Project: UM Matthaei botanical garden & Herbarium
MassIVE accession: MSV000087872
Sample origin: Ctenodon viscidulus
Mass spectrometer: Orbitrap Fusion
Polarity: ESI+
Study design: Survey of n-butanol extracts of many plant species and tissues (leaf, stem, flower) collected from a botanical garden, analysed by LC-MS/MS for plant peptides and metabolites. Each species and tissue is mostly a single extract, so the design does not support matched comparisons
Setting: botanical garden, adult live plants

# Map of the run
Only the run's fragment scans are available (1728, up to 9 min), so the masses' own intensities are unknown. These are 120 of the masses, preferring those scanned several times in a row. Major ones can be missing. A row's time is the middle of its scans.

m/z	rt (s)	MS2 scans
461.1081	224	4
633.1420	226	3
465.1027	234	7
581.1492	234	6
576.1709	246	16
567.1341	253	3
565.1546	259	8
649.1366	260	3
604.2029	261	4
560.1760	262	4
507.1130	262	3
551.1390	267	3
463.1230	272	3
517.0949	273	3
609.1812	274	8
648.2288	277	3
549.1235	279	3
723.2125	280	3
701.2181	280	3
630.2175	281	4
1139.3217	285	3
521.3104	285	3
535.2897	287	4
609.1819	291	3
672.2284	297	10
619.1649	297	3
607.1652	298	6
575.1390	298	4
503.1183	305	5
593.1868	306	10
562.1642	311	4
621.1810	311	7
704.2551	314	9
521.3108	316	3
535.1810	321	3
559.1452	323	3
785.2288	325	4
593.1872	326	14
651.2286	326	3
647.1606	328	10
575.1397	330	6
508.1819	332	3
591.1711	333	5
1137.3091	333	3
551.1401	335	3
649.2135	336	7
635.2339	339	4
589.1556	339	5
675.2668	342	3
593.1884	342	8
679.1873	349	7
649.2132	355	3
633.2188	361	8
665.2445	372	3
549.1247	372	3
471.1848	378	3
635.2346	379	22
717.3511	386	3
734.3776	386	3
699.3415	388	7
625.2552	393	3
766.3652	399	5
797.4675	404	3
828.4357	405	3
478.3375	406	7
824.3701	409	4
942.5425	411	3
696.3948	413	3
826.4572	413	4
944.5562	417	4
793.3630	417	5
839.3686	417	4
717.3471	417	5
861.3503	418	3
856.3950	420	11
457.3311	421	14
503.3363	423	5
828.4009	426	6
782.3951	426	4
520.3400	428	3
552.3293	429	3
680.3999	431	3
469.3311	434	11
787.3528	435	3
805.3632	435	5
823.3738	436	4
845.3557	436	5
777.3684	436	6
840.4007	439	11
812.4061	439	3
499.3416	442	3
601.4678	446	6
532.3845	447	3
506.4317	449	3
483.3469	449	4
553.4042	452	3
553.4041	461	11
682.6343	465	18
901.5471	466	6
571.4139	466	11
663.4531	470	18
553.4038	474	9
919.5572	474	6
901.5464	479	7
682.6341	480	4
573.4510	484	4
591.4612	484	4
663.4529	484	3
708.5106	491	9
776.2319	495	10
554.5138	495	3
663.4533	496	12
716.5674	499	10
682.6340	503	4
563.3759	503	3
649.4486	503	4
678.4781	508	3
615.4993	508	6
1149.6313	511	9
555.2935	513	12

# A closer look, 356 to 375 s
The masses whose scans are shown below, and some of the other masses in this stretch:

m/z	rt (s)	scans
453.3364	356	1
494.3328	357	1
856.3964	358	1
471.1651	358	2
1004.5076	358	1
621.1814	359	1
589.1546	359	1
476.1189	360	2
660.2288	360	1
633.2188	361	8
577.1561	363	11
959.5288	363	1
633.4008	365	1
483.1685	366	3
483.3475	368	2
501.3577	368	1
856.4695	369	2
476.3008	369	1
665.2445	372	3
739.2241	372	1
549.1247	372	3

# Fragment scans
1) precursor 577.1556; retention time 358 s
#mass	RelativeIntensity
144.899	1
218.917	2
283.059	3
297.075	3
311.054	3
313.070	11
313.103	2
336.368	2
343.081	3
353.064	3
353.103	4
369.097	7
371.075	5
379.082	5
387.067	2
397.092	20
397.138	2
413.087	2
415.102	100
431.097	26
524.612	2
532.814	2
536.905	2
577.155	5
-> C27H29O14+; most likely C27H28O14 as [M+H]+. No structure assigned. Confidence 0.72. Likely class: Flavonoids.
Assigned peaks: 313.070 = C17H13O6+; 369.097 = C20H17O7+; 371.075 = C19H15O8+; 379.082 = C21H15O7+; 397.092 = C21H17O8+; 415.102 = C21H19O9+; 431.097 = C21H19O10+; 577.155 = C27H29O14+ (precursor)

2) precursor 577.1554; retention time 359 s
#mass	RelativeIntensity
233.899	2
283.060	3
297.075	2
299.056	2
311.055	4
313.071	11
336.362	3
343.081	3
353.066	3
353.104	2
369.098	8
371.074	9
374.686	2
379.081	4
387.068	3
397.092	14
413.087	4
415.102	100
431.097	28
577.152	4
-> C27H29O14+; most likely C27H28O14 as [M+H]+. No structure assigned. Confidence 0.72.
Assigned peaks: 313.071 = C17H13O6+; 369.098 = C20H17O7+; 379.081 = C21H15O7+; 397.092 = C21H17O8+; 415.102 = C21H19O9+; 431.097 = C21H19O10+; 577.152 = C27H29O14+ (precursor)

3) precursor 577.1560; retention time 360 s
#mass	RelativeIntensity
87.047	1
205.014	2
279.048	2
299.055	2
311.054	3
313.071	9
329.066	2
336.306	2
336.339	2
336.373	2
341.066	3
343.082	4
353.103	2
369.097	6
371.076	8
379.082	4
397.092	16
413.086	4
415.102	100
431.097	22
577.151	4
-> C27H29O14+; most likely C27H28O14 as [M+H]+. No structure assigned. Confidence 0.72. Likely class: Flavonoids.
Assigned peaks: 313.071 = C17H13O6+; 343.082 = C18H15O7+; 369.097 = C20H17O7+; 371.076 = C19H15O8+; 379.082 = C21H15O7+; 397.092 = C21H17O8+; 415.102 = C21H19O9+; 431.097 = C21H19O10+; 577.151 = C27H29O14+ (precursor)

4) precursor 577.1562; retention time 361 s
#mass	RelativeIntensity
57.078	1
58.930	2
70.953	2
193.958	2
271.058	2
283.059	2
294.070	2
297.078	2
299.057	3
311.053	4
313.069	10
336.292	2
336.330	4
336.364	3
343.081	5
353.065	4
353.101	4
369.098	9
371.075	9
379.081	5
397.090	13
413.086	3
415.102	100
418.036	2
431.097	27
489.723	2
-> C27H29O14+; most likely C27H28O14 as [M+H]+. No structure assigned. Confidence 0.72. Likely class: Flavonoids.
Assigned peaks: 313.069 = C17H13O6+; 343.081 = C18H15O7+; 369.098 = C20H17O7+; 371.075 = C19H15O8+; 379.081 = C21H15O7+; 397.090 = C21H17O8+; 415.102 = C21H19O9+; 431.097 = C21H19O10+

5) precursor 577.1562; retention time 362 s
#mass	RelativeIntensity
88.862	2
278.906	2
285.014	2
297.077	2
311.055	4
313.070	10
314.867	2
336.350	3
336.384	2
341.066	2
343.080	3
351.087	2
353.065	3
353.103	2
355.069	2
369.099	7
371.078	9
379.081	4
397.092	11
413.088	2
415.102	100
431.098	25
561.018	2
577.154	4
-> C27H29O14+; most likely C27H28O14 as [M+H]+. No structure assigned. Confidence 0.72. Likely class: Flavonoids.
Assigned peaks: 311.055 = C17H11O6+; 313.070 = C17H13O6+; 369.099 = C20H17O7+; 371.078 = C19H15O8+; 397.092 = C21H17O8+; 415.102 = C21H19O9+; 431.098 = C21H19O10+; 577.154 = C27H29O14+ (precursor)

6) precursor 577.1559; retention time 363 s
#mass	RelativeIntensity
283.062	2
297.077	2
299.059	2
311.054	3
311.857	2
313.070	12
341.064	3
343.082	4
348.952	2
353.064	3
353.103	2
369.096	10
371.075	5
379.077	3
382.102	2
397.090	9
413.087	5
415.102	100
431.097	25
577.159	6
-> C27H29O14+; most likely C27H28O14 as [M+H]+. No structure assigned. Confidence 0.72.
Assigned peaks: 313.070 = C17H13O6+; 343.082 = C18H15O7+; 369.096 = C20H17O7+; 371.075 = C19H15O8+; 413.087 = C21H17O9+; 415.102 = C21H19O9+; 431.097 = C21H19O10+; 577.159 = C27H29O14+ (precursor)

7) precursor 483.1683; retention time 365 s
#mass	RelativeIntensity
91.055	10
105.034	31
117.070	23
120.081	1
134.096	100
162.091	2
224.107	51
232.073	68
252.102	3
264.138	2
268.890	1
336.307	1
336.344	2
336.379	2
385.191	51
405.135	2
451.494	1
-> C25H28N2O6P+; most likely C25H27N2O6P as [M+H]+. No structure assigned. Confidence 0.96.
Assigned peaks: 91.055 = C7H7+; 105.034 = C7H5O+; 117.070 = C9H9+; 134.096 = C9H12N+; 224.107 = C15H14NO+; 232.073 = C9H15NO4P+; 385.191 = C25H25N2O2+ (loss of H3PO4)
Structure candidates for C25H27N2O6P [M+H]+, most likely first: O=C(NC(Cc1ccccc1)C(=O)NC(COP(=O)(O)O)Cc1ccccc1)c1ccccc1 (in silico) (0.23); not listed (0.77)

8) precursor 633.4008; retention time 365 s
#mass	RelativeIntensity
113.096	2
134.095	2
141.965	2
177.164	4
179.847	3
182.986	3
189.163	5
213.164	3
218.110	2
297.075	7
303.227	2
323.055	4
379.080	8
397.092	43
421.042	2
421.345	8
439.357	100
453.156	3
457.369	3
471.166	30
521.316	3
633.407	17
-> C36H57O9+; most likely C36H56O9 as [M+H]+. No structure assigned. Confidence 0.76.
Assigned peaks: 189.163 = C14H21+; 297.075 = C17H13O5+; 421.345 = C30H45O+; 439.357 = C30H47O2+; 633.407 = C36H57O9+ (precursor)

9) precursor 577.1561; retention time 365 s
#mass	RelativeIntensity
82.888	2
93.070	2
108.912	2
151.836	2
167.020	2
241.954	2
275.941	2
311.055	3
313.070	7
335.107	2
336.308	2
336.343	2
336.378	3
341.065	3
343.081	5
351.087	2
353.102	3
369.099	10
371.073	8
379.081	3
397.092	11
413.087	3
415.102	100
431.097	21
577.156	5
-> C27H29O14+; most likely C27H28O14 as [M+H]+. No structure assigned. Confidence 0.72.
Assigned peaks: 313.070 = C17H13O6+; 343.081 = C18H15O7+; 397.092 = C21H17O8+; 415.102 = C21H19O9+; 431.097 = C21H19O10+; 577.156 = C27H29O14+ (precursor)

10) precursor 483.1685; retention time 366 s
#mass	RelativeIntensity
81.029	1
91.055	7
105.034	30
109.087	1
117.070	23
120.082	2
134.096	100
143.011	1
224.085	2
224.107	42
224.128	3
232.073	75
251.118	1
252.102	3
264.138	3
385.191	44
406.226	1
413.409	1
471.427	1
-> C25H28N2O6P+; most likely C25H27N2O6P as [M+H]+. No structure assigned. Confidence 0.96.
Assigned peaks: 91.055 = C7H7+; 105.034 = C7H5O+; 117.070 = C9H9+; 134.096 = C9H12N+; 224.107 = C15H14NO+; 232.073 = C9H15NO4P+; 385.191 = C25H25N2O2+ (loss of H3PO4)
Structure candidates for C25H27N2O6P [M+H]+, most likely first: O=C(NC(Cc1ccccc1)C(=O)NC(COP(=O)(O)O)Cc1ccccc1)c1ccccc1 (in silico) (0.23); not listed (0.77)

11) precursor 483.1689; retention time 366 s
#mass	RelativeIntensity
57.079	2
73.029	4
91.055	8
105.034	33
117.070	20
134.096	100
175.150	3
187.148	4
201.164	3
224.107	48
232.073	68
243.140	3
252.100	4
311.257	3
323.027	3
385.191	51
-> C25H28N2O6P+; most likely C25H27N2O6P as [M+H]+. No structure assigned. Confidence 0.96.
Assigned peaks: 73.029 = C3H5O2+; 91.055 = C7H7+; 105.034 = C7H5O+; 117.070 = C9H9+; 134.096 = C9H12N+; 187.148 = C14H19+; 224.107 = C15H14NO+; 232.073 = C9H15NO4P+; 385.191 = C25H25N2O2+ (loss of H3PO4)
Structure candidates for C25H27N2O6P [M+H]+, most likely first: O=C(NC(Cc1ccccc1)C(=O)NC(COP(=O)(O)O)Cc1ccccc1)c1ccccc1 (in silico) (0.23); not listed (0.77)

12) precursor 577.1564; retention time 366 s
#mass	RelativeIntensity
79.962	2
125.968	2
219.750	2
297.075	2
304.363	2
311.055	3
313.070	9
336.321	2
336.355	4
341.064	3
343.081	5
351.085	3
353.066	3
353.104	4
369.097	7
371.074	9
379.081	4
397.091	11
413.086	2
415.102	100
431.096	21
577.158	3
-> C27H29O14+; most likely C27H28O14 as [M+H]+. No structure assigned. Confidence 0.72.
Assigned peaks: 313.070 = C17H13O6+; 343.081 = C18H15O7+; 369.097 = C20H17O7+; 397.091 = C21H17O8+; 415.102 = C21H19O9+; 431.096 = C21H19O10+; 577.158 = C27H29O14+ (precursor)

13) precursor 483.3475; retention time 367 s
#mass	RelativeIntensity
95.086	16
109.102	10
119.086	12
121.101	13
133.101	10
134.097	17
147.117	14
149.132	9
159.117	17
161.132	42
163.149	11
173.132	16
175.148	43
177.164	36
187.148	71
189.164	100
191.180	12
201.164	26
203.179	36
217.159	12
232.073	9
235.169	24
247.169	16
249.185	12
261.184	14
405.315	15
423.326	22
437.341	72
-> Composition C31H47O4+; not identified further. Confidence 1.00.
Assigned peaks: 95.086 = C7H11+; 109.102 = C8H13+; 119.086 = C9H11+; 121.101 = C9H13+; 133.101 = C10H13+; 147.117 = C11H15+; 149.132 = C11H17+; 159.117 = C12H15+; 161.132 = C12H17+; 163.149 = C12H19+; 173.132 = C13H17+; 175.148 = C13H19+; 177.164 = C13H21+; 187.148 = C14H19+; 189.164 = C14H21+; 191.180 = C14H23+; 201.164 = C15H21+; 203.179 = C15H23+; 217.159 = C15H21O+; 235.169 = C15H23O2+; 247.169 = C16H23O2+; 249.185 = C16H25O2+; 261.184 = C17H25O2+; 405.315 = C29H41O+ (loss of C2H6O3); 423.326 = C29H43O2+ (loss of C2H4O2); 437.341 = C30H45O2+ (loss of CH2O2)

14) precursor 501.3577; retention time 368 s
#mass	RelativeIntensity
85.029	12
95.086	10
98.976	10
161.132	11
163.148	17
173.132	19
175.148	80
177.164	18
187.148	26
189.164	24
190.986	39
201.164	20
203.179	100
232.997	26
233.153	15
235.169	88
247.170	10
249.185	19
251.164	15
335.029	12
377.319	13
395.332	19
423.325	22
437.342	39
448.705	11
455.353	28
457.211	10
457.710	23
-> Composition C31H49O5+; not identified further. Confidence 1.00.
Assigned peaks: 85.029 = C4H5O2+; 95.086 = C7H11+; 161.132 = C12H17+; 163.148 = C12H19+; 173.132 = C13H17+; 175.148 = C13H19+; 177.164 = C13H21+; 187.148 = C14H19+; 189.164 = C14H21+; 201.164 = C15H21+; 203.179 = C15H23+; 233.153 = C15H21O2+; 235.169 = C15H23O2+; 247.170 = C16H23O2+; 249.185 = C16H25O2+; 251.164 = C15H23O3+; 377.319 = C28H41+; 395.332 = C28H43O+; 423.325 = C29H43O2+ (loss of C2H6O3); 437.342 = C30H45O2+ (loss of CH2O2 + H2O); 455.353 = C30H47O3+ (loss of CH2O2)

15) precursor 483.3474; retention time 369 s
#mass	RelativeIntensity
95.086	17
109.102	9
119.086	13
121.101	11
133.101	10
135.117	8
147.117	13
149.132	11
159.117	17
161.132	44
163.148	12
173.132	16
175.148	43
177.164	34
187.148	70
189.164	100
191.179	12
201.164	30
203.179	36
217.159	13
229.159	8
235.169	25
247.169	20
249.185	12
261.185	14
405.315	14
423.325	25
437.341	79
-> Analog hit: 3-Hydroxy-11-ursen-28,13-olide | CC1CCC23CCC4(C)C5(C)CCC6C(C)(C)C(O)CCC6(C)C5C=CC4(OC2=O)C3C1C | [M+H-H2O]+ | delta +46.0055 | +CH2O2. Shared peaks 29, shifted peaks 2. That gives C31H47O4+. The scaffold is a hypothesis.
Assigned peaks: 95.086 = C7H11+; 109.102 = C8H13+; 119.086 = C9H11+; 121.101 = C9H13+; 133.101 = C10H13+; 135.117 = C10H15+; 147.117 = C11H15+; 149.132 = C11H17+; 159.117 = C12H15+; 161.132 = C12H17+; 163.148 = C12H19+; 173.132 = C13H17+; 175.148 = C13H19+; 177.164 = C13H21+; 187.148 = C14H19+; 189.164 = C14H21+; 191.179 = C14H23+; 201.164 = C15H21+; 203.179 = C15H23+; 229.159 = C16H21O+; 235.169 = C15H23O2+; 247.169 = C16H23O2+; 249.185 = C16H25O2+; 261.185 = C17H25O2+; 437.341 = C30H45O2+ (loss of CH2O2)

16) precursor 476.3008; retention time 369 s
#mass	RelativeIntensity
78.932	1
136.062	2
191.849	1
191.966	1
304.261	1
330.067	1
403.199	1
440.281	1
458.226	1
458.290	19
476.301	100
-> Tentative composition C27H42NO6+. Confidence 0.81.
Assigned peaks: 440.281 = C27H38NO4+ (loss of 2 H2O); 458.290 = C27H40NO5+ (loss of H2O); 476.301 = C27H42NO6+ (precursor)

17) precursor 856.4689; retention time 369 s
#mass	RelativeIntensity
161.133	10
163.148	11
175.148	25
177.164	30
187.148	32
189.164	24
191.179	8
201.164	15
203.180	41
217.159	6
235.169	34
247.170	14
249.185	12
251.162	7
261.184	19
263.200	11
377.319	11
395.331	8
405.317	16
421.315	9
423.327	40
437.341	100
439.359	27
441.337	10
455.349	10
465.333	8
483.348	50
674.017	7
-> C43H70NO16+; most likely C43H66O16 as [M+NH4]+. No structure assigned. Confidence 0.99.
Assigned peaks: 161.133 = C12H17+; 163.148 = C12H19+; 175.148 = C13H19+; 177.164 = C13H21+; 187.148 = C14H19+; 189.164 = C14H21+; 191.179 = C14H23+; 201.164 = C15H21+; 203.180 = C15H23+; 217.159 = C15H21O+; 235.169 = C15H23O2+; 247.170 = C16H23O2+; 249.185 = C16H25O2+; 261.184 = C17H25O2+; 263.200 = C17H27O2+; 377.319 = C28H41+; 395.331 = C28H43O+; 405.317 = C29H41O+; 421.315 = C22H45O7+; 423.327 = C29H43O2+; 437.341 = C30H45O2+; 439.359 = C30H47O2+; 441.337 = C29H45O3+; 483.348 = C31H47O4+

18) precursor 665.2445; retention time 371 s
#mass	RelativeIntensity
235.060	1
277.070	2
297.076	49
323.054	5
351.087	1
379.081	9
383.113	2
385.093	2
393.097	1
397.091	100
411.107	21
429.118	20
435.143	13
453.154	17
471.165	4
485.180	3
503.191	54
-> C32H41O15+; most likely C32H40O15 as [M+H]+. No structure assigned. This scan alone may not settle the call. Confidence 0.70.
Assigned peaks: 297.076 = C17H13O5+; 323.054 = C18H11O6+; 397.091 = C21H17O8+; 411.107 = C22H19O8+; 429.118 = C22H21O9+; 453.154 = C25H25O8+; 503.191 = C26H31O10+

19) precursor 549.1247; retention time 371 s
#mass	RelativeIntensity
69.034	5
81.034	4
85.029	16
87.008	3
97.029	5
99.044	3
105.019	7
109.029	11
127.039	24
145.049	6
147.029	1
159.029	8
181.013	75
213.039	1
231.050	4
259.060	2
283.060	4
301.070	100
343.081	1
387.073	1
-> C25H25O14+; most likely C25H24O14 as [M+H]+. No structure assigned. Confidence 0.97.
Assigned peaks: 69.034 = C4H5O+; 81.034 = C5H5O+; 85.029 = C4H5O2+; 97.029 = C5H5O2+; 105.019 = C3H5O4+; 109.029 = C6H5O2+; 127.039 = C6H7O3+; 145.049 = C6H9O4+; 159.029 = C6H7O5+; 181.013 = C8H5O5+; 231.050 = C9H11O7+; 301.070 = C16H13O6+

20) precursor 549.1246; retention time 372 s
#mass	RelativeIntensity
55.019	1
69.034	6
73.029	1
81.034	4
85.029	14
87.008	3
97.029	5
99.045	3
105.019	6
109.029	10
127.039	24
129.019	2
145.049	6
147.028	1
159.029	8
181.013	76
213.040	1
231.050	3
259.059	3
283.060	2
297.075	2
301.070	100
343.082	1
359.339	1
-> C25H25O14+; most likely C25H24O14 as [M+H]+. No structure assigned. Confidence 0.97. Likely class: Flavonoids.
Assigned peaks: 69.034 = C4H5O+; 85.029 = C4H5O2+; 97.029 = C5H5O2+; 105.019 = C3H5O4+; 109.029 = C6H5O2+; 127.039 = C6H7O3+; 145.049 = C6H9O4+; 159.029 = C6H7O5+; 181.013 = C8H5O5+; 301.070 = C16H13O6+

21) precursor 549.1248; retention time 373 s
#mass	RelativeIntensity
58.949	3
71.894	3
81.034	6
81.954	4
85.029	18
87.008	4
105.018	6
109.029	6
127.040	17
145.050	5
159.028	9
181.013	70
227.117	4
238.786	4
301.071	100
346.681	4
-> C25H25O14+; most likely C25H24O14 as [M+H]+. No structure assigned. Confidence 0.97. Likely class: Flavonoids.
Assigned peaks: 81.034 = C5H5O+; 85.029 = C4H5O2+; 87.008 = C3H3O3+; 105.018 = C3H5O4+; 109.029 = C6H5O2+; 127.040 = C6H7O3+; 145.050 = C6H9O4+; 159.028 = C6H7O5+; 181.013 = C8H5O5+; 301.071 = C16H13O6+

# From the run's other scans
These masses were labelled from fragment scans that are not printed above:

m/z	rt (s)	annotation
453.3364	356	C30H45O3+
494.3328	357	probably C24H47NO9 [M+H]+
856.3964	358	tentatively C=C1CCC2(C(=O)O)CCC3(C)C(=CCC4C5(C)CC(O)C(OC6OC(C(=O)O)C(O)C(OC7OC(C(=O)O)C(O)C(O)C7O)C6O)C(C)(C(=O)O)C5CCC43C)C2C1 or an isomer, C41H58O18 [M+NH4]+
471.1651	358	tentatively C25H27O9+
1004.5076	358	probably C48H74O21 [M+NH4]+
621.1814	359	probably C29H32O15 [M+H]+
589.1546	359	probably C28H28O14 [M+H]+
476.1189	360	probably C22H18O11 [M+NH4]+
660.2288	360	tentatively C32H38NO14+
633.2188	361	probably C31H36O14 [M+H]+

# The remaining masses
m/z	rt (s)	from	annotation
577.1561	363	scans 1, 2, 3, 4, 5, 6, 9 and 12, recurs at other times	probably C27H28O14 [M+H]+ (perhaps background, or a peak's tail)
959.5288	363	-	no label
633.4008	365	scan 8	probably C36H56O9 [M+H]+
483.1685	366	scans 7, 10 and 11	probably C25H27N2O6P [M+H]+
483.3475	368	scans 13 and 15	C31H47O4+
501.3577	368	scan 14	C31H49O5+
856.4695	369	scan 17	probably C43H66O16 [M+NH4]+
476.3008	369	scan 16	tentatively C27H42NO6+
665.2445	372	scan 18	probably C32H40O15 [M+H]+
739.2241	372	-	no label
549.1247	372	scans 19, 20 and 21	probably C25H24O14 [M+H]+